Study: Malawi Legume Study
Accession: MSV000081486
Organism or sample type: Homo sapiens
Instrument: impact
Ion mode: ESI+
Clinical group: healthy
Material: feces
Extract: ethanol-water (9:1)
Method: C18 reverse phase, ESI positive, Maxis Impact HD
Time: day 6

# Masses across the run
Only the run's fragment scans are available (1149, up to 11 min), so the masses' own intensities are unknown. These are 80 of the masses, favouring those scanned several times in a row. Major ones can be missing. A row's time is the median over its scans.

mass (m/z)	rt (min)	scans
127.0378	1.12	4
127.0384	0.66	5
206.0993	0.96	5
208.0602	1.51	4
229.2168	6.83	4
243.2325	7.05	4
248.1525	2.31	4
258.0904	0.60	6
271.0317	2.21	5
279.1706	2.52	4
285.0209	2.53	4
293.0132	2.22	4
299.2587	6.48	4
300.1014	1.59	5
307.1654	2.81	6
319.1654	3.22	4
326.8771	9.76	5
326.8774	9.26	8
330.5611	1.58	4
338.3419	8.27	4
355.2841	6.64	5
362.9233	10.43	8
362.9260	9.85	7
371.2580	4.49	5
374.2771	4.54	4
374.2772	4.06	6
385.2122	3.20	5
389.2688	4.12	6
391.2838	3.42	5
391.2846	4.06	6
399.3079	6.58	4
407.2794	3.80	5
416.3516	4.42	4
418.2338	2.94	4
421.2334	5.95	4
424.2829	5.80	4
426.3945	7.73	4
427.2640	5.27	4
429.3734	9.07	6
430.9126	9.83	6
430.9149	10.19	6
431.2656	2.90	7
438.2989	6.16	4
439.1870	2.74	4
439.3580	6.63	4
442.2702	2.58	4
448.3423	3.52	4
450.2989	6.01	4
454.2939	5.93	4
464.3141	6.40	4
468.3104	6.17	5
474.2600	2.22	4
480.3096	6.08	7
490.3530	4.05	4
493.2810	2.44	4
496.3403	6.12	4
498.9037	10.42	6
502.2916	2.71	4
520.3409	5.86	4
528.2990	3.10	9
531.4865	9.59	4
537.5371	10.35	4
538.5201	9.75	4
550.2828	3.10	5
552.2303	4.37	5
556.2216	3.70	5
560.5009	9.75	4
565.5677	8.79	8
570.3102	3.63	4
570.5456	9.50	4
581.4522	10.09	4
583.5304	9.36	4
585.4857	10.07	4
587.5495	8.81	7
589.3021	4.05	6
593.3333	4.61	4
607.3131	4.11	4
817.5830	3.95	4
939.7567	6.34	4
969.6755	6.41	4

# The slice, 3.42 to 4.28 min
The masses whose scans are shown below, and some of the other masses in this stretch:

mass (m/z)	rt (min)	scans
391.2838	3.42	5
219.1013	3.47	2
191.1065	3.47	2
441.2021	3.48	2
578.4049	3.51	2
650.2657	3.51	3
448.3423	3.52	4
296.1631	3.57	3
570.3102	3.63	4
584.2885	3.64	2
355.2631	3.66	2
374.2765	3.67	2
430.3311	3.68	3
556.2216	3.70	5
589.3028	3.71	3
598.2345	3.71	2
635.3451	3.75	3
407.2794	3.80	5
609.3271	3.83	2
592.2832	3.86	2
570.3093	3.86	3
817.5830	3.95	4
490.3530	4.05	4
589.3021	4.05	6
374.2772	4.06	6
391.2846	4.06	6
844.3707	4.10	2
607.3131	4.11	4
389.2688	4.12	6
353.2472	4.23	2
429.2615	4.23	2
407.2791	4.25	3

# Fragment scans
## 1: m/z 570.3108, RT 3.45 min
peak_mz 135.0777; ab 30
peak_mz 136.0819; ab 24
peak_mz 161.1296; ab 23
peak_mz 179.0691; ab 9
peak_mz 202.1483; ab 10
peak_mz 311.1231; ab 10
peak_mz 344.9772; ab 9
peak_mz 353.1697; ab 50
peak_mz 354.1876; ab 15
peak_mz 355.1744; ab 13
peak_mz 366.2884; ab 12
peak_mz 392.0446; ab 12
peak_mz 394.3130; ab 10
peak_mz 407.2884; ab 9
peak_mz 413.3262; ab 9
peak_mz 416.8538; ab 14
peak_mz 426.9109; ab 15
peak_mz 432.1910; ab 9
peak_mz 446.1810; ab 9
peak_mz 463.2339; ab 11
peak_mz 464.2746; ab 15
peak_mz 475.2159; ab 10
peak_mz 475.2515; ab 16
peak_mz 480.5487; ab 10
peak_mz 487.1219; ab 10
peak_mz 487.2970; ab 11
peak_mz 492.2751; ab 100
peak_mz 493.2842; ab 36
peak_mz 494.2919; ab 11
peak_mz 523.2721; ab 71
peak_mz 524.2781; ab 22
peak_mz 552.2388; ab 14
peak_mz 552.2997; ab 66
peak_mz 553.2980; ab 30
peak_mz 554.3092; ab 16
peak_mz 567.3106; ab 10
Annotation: Ion C29H48NO8S+, likely [M+H]+ of C29H47NO8S; structure open. A better scan would help confirm this. Estimated probability 0.77.
Assigned peaks: 179.0691: C10H11O3+ | 446.1810: C20H32NO8S+ loss of C9H16 | 475.2159: C26H35O6S+ | 475.2515: C27H39O5S+ | 493.2842: C24H45O8S+ loss of C5H3N | 494.2919: C27H44NO5S+ loss of C2H4O3 | 523.2721: C28H43O7S+ loss of CH5NO | 552.2997: C29H46NO7S+ loss of H2O

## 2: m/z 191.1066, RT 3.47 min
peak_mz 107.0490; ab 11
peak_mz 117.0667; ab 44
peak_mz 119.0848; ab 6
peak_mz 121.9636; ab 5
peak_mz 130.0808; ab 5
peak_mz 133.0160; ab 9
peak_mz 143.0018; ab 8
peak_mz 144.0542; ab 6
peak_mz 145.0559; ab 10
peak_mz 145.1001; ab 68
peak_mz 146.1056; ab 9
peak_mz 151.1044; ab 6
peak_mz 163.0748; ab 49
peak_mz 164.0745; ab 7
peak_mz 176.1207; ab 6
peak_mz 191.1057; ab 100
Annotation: Tentative composition C12H15O2+. Possibly formed in the source. Estimated probability 0.87.
Assigned peaks: 107.0490: C7H7O+ loss of C5H8O | 119.0848: C9H11+ loss of C3H4O2 | 145.1001: C11H13+ loss of CH2O2 | 163.0748: C10H11O2+ loss of C2H4 | 191.1057: C12H15O2+ precursor

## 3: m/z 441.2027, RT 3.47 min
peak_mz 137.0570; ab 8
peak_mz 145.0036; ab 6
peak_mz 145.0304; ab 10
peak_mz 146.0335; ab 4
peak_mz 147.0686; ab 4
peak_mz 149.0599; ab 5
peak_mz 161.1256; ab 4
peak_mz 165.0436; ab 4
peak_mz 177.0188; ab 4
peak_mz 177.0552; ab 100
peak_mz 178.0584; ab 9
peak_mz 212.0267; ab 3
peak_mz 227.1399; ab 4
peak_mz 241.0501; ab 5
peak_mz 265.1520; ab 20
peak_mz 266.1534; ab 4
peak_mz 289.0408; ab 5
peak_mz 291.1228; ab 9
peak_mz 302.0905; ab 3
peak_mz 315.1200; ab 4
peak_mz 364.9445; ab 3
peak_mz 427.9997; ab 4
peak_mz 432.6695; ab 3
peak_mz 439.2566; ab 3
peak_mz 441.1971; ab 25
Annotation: [M+H]+ of C24H28N2O6; best candidate, uncertain: Diferuloyl putrescine, COc1cc(C=CC(=O)NCCCCNC(=O)C=Cc2ccc(O)c(OC)c2)ccc1O. Estimated probability 0.52.
Ranked candidates for C24H28N2O6 [M+H]+: Diferuloyl putrescine, COc1cc(C=CC(=O)NCCCCNC(=O)C=Cc2ccc(O)c(OC)c2)ccc1O, p=52% | COc1cc(C=CC(=O)N(CCCCN)C(=O)C=Cc2ccc(O)c(OC)c2)ccc1O, p=21% | other, p=27%
Assigned peaks: 137.0570: C3H9N2O4+ | 149.0599: C9H9O2+ | 177.0552: C10H9O3+ | 227.1399: C11H19N2O3+ | 241.0501: C14H9O4+ | 291.1228: C16H19O5+ loss of C8H10N2O | 441.1971: C24H29N2O6+ precursor

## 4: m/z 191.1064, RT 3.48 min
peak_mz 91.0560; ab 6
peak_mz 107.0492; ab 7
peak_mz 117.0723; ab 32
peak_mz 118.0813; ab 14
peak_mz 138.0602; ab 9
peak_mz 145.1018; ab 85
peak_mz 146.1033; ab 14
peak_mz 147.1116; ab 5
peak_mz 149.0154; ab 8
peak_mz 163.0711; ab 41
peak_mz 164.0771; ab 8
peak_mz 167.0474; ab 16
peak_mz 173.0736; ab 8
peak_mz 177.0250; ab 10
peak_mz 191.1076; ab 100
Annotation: Tentative composition C12H15O2+. Possibly formed in the source.

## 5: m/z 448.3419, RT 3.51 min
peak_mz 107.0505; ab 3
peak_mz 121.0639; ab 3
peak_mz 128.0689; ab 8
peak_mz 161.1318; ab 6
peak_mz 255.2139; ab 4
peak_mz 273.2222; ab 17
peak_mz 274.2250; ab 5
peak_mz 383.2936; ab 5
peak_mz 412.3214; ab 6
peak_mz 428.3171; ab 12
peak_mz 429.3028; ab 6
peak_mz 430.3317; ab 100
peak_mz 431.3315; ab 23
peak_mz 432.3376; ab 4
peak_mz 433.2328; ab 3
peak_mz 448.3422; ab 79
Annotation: Ion formula C27H46NO4+; adduct and structure open. Estimated probability 1.00.
Assigned peaks: 161.1318: C12H17+ | 273.2222: C19H29O+ loss of C8H17NO3 | 383.2936: C26H39O2+ | 412.3214: C27H42NO2+ loss of 2 H2O | 430.3317: C27H44NO3+ loss of H2O | 448.3422: C27H46NO4+ precursor

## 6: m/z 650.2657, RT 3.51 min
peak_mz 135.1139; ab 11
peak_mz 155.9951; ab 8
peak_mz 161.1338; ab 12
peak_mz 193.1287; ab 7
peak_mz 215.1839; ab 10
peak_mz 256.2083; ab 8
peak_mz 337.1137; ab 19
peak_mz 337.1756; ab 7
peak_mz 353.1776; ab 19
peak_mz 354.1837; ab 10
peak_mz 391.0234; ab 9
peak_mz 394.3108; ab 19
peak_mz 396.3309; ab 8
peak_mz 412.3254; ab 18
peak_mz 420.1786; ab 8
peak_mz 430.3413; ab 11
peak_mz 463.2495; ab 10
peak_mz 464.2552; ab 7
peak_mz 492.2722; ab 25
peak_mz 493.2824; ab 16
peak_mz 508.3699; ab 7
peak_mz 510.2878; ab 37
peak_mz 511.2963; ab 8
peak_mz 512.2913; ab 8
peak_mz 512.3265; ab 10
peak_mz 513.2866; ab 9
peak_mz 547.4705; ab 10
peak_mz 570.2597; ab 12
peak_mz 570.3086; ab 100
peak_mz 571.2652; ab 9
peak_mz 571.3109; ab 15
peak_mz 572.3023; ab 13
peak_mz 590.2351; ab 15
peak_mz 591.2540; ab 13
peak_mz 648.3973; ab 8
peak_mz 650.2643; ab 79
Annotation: Precursor loses SO3 to 570.3086. Low-mass fragments fit 161.1338 C12H17+.

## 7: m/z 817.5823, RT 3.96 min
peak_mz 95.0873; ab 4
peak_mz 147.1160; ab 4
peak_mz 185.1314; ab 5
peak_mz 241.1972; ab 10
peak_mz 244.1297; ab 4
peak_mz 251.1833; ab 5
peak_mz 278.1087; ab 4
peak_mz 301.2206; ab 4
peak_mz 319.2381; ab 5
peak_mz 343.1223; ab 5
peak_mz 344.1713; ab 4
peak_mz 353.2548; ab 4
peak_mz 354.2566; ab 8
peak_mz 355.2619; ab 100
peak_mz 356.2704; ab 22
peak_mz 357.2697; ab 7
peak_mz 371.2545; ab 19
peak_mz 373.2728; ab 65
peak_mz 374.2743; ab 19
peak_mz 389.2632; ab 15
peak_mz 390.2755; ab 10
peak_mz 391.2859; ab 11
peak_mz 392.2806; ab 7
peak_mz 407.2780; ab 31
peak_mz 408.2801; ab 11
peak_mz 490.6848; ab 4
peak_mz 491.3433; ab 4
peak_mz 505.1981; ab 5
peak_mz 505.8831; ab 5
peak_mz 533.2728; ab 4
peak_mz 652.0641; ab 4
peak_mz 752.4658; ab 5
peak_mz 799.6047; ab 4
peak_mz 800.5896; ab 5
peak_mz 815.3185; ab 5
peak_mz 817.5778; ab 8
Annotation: Ion formula C48H81O10+; adduct and structure open. Estimated probability 1.00. Likely class: Steroids and steroid derivatives.
Assigned peaks: 185.1314: C14H17+ | 241.1972: C18H25+ | 355.2619: C24H35O2+ | 373.2728: C24H37O3+ | 391.2859: C24H39O4+ | 407.2780: C24H39O5+ | 817.5778: C48H81O10+ precursor

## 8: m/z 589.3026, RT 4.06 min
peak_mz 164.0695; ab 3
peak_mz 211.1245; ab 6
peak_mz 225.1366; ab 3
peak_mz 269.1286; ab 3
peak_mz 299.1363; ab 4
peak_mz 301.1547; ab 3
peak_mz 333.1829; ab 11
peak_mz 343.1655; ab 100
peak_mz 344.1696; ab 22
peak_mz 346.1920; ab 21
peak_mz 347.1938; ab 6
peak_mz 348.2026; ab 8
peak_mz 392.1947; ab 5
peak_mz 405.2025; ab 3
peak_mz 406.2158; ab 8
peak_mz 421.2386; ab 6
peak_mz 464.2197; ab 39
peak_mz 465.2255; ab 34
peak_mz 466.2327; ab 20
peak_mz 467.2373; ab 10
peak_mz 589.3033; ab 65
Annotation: [M+H]+ of C33H40N4O6; best candidate, uncertain: C=CC1=C(C)C(CC2=NC(=Cc3[nH]c(CC4NC(=O)C(C)=C4CC)c(C)c3CCC(=O)O)C(CCC(=O)O)=C2C)NC1=O. Estimated probability 0.55. Likely class: Tetrapyrroles and derivatives.
Ranked candidates for C33H40N4O6 [M+H]+: C=CC1=C(C)C(CC2=NC(=Cc3[nH]c(CC4NC(=O)C(C)=C4CC)c(C)c3CCC(=O)O)C(CCC(=O)O)=C2C)NC1=O, p=55% | other, p=45%
Assigned peaks: 211.1245: C14H15N2+ | 343.1655: C19H23N2O4+ | 346.1920: C22H24N3O+ | 465.2255: C28H33O6+ loss of C5H8N4 | 466.2327: C26H32N3O5+ loss of C7H9NO | 589.3033: C33H41N4O6+ precursor

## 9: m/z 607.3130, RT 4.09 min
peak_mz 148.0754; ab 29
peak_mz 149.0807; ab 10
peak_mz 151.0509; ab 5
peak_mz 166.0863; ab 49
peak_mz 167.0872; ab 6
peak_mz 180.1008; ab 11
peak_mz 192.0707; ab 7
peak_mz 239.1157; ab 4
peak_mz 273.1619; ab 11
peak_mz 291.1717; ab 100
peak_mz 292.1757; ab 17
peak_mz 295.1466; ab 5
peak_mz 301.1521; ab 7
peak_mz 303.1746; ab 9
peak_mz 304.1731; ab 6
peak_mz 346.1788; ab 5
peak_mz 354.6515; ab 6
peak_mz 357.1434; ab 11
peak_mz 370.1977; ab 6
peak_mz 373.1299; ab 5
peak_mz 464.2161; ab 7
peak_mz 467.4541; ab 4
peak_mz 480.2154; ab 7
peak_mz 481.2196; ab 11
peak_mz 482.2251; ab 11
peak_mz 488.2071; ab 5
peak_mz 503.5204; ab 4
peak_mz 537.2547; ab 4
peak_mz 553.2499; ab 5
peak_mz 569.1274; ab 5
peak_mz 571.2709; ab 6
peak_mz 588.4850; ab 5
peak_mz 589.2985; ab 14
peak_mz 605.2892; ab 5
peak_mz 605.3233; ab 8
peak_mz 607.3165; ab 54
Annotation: Ion C33H43N4O7+, likely [M+H]+ of C33H42N4O7; structure open. Estimated probability 0.71.
Assigned peaks: 148.0754: C9H10NO+ | 151.0509: C7H7N2O2+ | 166.0863: C9H12NO2+ | 291.1717: C16H23N2O3+ | 303.1746: C22H23O+ | 370.1977: C17H28N3O6+ | 464.2161: C26H30N3O5+ loss of C7H13NO2 | 481.2196: C28H33O7+ loss of C5H10N4 | 482.2251: C26H32N3O6+ loss of C7H11NO | 488.2071: C29H30NO6+ loss of C4H13N3O | 589.2985: C33H41N4O6+ loss of H2O | 607.3165: C33H43N4O7+ precursor

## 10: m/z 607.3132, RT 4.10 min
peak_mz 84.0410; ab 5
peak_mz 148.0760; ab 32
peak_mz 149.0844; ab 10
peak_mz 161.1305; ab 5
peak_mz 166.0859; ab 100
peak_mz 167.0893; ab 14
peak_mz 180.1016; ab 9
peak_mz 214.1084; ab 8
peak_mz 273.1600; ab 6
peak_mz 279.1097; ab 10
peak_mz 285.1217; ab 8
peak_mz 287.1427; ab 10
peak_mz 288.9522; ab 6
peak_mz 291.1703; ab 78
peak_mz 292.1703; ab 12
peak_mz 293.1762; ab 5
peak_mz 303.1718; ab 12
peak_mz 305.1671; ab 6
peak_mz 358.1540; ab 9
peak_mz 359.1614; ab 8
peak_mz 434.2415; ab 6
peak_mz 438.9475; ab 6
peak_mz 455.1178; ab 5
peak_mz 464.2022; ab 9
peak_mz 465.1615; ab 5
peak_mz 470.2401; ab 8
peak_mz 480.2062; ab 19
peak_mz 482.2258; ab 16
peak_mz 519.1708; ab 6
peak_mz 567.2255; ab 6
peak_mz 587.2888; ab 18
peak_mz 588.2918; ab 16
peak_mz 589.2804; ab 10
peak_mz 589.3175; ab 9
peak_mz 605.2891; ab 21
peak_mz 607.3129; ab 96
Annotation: Tentative composition C33H43N4O7+. Estimated probability 0.76.
Assigned peaks: 148.0760: C9H10NO+ | 166.0859: C9H12NO2+ | 180.1016: C10H14NO2+ | 214.1084: C10H16NO4+ | 273.1600: C16H21N2O2+ | 279.1097: C12H15N4O4+ | 287.1427: C21H19O+ | 291.1703: C16H23N2O3+ | 292.1703: C20H22NO+ | 303.1718: C17H23N2O3+ | 305.1671: C20H21N2O+ | 358.1540: C22H20N3O2+ | 359.1614: C19H23N2O5+ | 482.2258: C26H32N3O6+ loss of C7H11NO | 607.3129: C33H43N4O7+ precursor

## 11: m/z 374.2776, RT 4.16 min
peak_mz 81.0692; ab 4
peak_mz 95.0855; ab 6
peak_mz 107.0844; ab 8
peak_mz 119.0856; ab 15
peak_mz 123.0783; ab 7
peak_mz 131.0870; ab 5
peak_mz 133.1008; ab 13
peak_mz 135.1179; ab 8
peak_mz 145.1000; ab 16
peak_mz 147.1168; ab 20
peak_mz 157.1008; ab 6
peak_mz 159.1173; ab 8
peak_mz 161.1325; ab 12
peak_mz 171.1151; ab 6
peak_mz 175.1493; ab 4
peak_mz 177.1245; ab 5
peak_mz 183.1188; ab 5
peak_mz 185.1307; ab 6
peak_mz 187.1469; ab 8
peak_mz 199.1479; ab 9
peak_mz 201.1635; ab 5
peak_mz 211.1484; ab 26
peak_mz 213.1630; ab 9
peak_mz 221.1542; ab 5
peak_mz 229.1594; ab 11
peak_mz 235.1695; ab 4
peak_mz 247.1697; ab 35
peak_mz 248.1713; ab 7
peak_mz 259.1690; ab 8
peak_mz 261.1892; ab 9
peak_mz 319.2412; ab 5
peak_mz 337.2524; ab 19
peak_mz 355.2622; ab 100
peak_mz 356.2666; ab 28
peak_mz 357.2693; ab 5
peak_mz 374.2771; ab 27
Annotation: Ranked ion formulas (unconfirmed): C22H36N3O2+, score 0.65; C20H37N3NaO2+, score 0.12. If right, neutral C22H35N3O2, [M+H]+. Under C22H36N3O2+: fragments: 259.1690 C17H23O2+, 247.1697 C16H23O2+, 235.1695 C15H23O2+, 229.1594 C16H21O+, 221.1542 C14H21O2+, 213.1630 C16H21+, 211.1484 C16H19+, 201.1635 C15H21+, 199.1479 C15H19+, 187.1469 C14H19+, 175.1493 C13H19+, 161.1325 C12H17+, 159.1173 C12H15+, 157.1008 C12H13+, 147.1168 C11H15+, 145.1000 C11H13+, 135.1179 C10H15+, 133.1008 C10H13+, 119.0856 C9H11+, 107.0844 C8H11+, 95.0855 C7H11+, 81.0692 C6H9+.

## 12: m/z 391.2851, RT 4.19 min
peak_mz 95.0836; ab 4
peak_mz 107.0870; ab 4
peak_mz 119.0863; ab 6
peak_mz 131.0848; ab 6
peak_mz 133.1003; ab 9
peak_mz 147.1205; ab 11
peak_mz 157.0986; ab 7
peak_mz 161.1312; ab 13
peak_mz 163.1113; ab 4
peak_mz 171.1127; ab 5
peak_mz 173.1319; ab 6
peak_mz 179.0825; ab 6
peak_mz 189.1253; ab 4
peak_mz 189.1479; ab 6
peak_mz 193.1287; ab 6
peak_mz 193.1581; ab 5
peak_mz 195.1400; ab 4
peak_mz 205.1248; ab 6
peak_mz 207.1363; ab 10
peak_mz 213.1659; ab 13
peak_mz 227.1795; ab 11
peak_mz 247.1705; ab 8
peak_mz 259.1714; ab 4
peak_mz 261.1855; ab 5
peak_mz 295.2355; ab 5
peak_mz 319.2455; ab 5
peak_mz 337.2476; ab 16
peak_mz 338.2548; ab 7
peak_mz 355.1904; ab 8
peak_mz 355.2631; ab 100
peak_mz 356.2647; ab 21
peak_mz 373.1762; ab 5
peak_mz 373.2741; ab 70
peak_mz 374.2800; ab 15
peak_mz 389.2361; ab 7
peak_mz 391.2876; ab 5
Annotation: [M+H]+ of C24H38O4; a weak lead is 3a,7k-chenodeoxy-cholic-acid, CC(CCC(=O)O)C1CCC2C3C(=O)CC4CC(O)CCC4(C)C3CCC12C or something close to it. Estimated probability 0.64.
Ranked candidates: 3a,7k-chenodeoxy-cholic-acid, CC(CCC(=O)O)C1CCC2C3C(=O)CC4CC(O)CCC4(C)C3CCC12C as [M+H]+, p=29% | 3beta-Hydroxy-11-oxo-5beta-cholan-24-oic Acid, CC(CCC(=O)O)C1CCC2C3CCC4CC(O)CCC4(C)C3C(=O)CC12C as [M+H]+, p=9% | CC(CCC(=O)O)C1CCC2C3CC(=O)C4CC(O)CCC4(C)C3CCC12C as [M+H]+, p=8% | 6a,12a-Dihydroxylithocholic acid, CC(CCC(=O)O)C1CCC2C3CC(O)C4CC(O)CCC4(C)C3CC(O)C12C as [M+H-H2O]+, p=5% | CC(CCC(=O)O)C1CCC2C3CCC4CCCCC4(C)C3C(=O)C(O)C12C as [M+H]+, p=3% | other, p=46%
Assigned peaks: 119.0863: C9H11+ | 131.0848: C10H11+ | 133.1003: C10H13+ | 163.1113: C11H15O+ | 173.1319: C13H17+ | 189.1479: C10H21O3+ | 193.1581: C13H21O+ loss of C11H18O3 | 227.1795: C17H23+ loss of C7H16O4 | 247.1705: C16H23O2+ loss of C8H16O2 | 259.1714: C17H23O2+ loss of C7H16O2 | 261.1855: C17H25O2+ loss of C7H14O2 | 355.2631: C24H35O2+ loss of 2 H2O | 373.2741: C24H37O3+ loss of H2O | 391.2876: C24H39O4+ precursor

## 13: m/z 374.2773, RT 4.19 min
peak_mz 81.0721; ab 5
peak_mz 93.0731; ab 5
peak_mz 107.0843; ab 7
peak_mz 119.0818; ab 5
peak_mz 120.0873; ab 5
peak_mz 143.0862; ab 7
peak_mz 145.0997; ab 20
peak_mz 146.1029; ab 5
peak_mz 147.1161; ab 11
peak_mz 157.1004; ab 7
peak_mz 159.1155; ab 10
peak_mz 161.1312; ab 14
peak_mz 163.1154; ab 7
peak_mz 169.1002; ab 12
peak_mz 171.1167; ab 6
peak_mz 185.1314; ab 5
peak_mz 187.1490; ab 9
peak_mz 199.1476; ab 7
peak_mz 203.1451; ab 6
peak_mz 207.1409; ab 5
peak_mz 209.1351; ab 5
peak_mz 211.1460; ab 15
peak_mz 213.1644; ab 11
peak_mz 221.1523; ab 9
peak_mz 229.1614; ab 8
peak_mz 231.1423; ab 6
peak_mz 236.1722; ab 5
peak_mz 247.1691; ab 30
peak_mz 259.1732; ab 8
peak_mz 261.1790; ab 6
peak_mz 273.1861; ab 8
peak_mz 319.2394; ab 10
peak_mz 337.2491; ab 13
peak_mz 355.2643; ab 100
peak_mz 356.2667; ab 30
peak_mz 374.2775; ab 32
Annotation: Low-mass fragments fit 171.1167 C13H15+, 143.0862 C11H11+.

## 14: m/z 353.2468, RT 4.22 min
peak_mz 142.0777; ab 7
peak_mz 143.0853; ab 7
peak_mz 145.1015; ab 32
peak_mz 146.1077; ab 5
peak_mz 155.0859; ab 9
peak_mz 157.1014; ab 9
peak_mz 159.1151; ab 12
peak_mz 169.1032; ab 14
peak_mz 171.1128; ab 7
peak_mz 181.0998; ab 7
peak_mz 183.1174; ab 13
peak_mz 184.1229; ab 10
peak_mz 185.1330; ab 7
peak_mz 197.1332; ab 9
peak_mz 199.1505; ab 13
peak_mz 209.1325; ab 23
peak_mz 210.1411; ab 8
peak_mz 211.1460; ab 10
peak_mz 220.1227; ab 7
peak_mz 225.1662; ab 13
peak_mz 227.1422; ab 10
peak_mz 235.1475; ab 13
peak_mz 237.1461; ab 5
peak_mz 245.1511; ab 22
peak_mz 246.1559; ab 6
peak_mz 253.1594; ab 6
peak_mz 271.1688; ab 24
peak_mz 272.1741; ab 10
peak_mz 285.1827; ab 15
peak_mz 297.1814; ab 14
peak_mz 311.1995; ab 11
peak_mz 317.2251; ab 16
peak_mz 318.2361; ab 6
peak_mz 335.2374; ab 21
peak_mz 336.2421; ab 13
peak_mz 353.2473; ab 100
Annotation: Ion formula C24H33O2+; adduct and structure open. Possibly formed in the source. Estimated probability 1.00.
Assigned peaks: 143.0853: C11H11+ | 145.1015: C11H13+ | 155.0859: C12H11+ loss of C12H22O2 | 157.1014: C12H13+ loss of C12H20O2 | 183.1174: C14H15+ loss of C10H18O2 | 185.1330: C14H17+ loss of C10H16O2 | 197.1332: C15H17+ loss of C9H16O2 | 209.1325: C16H17+ loss of C8H16O2 | 227.1422: C16H19O+ loss of C8H14O | 235.1475: C18H19+ loss of C6H14O2 | 253.1594: C18H21O+ loss of C6H12O | 271.1688: C18H23O2+ loss of C6H10 | 285.1827: C19H25O2+ loss of C5H8 | 311.1995: C21H27O2+ loss of C3H6 | 317.2251: C24H29+ loss of 2 H2O | 335.2374: C24H31O+ loss of H2O | 353.2473: C24H33O2+ precursor

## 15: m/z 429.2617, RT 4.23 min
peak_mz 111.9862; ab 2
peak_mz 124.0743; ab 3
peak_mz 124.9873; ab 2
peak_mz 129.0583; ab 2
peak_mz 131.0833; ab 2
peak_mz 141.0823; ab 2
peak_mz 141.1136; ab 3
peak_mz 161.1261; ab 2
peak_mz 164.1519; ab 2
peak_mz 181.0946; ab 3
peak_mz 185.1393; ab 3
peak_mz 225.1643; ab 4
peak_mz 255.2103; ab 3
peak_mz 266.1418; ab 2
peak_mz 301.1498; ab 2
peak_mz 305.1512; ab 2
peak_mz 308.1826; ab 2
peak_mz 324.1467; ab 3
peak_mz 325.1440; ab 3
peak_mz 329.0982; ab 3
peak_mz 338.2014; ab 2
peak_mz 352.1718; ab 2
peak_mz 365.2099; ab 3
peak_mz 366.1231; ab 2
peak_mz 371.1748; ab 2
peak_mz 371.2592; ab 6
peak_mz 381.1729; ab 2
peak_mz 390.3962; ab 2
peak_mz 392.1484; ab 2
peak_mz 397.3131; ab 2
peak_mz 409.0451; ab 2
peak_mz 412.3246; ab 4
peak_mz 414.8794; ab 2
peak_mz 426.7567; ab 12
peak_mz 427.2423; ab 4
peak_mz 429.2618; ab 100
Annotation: Tentative composition C24H38NaO5+. A better scan would help confirm this.

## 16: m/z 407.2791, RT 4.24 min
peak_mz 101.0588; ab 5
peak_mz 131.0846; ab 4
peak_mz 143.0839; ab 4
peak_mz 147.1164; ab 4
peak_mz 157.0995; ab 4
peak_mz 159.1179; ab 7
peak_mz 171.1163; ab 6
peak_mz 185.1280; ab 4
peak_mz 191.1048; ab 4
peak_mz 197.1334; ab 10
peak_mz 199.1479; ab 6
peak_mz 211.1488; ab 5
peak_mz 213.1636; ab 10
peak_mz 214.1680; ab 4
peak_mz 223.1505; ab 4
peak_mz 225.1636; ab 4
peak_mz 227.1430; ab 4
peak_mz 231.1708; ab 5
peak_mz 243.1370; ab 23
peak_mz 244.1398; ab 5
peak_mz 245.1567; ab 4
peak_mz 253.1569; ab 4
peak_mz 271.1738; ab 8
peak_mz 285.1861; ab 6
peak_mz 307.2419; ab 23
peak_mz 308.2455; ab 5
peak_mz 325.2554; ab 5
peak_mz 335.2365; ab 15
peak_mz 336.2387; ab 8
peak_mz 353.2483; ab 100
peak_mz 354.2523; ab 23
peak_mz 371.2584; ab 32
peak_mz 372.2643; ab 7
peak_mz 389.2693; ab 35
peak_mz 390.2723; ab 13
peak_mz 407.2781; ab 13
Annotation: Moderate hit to 3-alpha-7-beta-12-keto, CC(CCC(=O)O)C1CCC2C3C(O)CC4CC(O)CCC4(C)C3CC(=O)C12C; C24H38O5 as [M+H]+. The formula is firmer than the structure.
Assigned peaks: 131.0846: C10H11+ | 147.1164: C11H15+ | 159.1179: C12H15+ | 171.1163: C13H15+ | 197.1334: C15H17+ | 199.1479: C15H19+ | 211.1488: C16H19+ | 213.1636: C16H21+ loss of C8H18O5 | 307.2419: C23H31+ | 325.2554: C23H33O+ | 335.2365: C24H31O+ | 353.2483: C24H33O2+ loss of 3 H2O | 371.2584: C24H35O3+ loss of 2 H2O | 389.2693: C24H37O4+ loss of H2O | 407.2781: C24H39O5+ precursor

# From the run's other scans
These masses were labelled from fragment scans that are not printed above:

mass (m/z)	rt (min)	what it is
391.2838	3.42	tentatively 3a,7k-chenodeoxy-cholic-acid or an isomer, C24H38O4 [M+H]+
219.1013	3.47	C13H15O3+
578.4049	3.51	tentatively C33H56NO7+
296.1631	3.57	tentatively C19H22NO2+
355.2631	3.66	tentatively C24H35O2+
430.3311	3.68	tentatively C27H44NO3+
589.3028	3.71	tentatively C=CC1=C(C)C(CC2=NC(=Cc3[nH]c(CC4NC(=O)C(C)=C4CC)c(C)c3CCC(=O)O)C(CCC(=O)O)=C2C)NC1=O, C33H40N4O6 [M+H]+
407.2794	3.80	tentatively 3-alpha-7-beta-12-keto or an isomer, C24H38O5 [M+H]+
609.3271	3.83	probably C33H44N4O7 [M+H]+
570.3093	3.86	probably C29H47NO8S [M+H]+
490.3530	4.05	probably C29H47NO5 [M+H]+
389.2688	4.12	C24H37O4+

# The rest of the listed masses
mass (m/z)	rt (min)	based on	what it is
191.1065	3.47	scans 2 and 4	tentatively C12H15O2+
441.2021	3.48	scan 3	tentatively Diferuloyl putrescine, C24H28N2O6 [M+H]+
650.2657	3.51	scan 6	unassigned
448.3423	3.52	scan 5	C27H46NO4+
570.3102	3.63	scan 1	probably C29H47NO8S [M+H]+
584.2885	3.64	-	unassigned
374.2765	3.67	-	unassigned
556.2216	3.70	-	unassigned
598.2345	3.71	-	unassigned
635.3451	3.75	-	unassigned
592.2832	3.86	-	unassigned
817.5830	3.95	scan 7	C48H81O10+
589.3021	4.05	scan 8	tentatively C=CC1=C(C)C(CC2=NC(=Cc3[nH]c(CC4NC(=O)C(C)=C4CC)c(C)c3CCC(=O)O)C(CCC(=O)O)=C2C)NC1=O, C33H40N4O6 [M+H]+
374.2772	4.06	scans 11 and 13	unassigned
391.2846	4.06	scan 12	tentatively 3a,7k-chenodeoxy-cholic-acid or an isomer, C24H38O4 [M+H]+
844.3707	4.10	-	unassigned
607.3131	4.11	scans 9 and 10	probably C33H42N4O7 [M+H]+
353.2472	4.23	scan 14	C24H33O2+
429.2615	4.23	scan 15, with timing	probably [M+Na]+ of the molecule that gives 407.2791 (tentatively 3-alpha-7-beta-12-keto or an isomer)
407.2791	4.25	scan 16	tentatively 3-alpha-7-beta-12-keto or an isomer, C24H38O5 [M+H]+

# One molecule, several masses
- At 4.25 min, 2 masses probably come from one molecule, tentatively 3-alpha-7-beta-12-keto or an isomer (C24H38O5): 407.2791 [M+H]+ and 429.2615 [M+Na]+.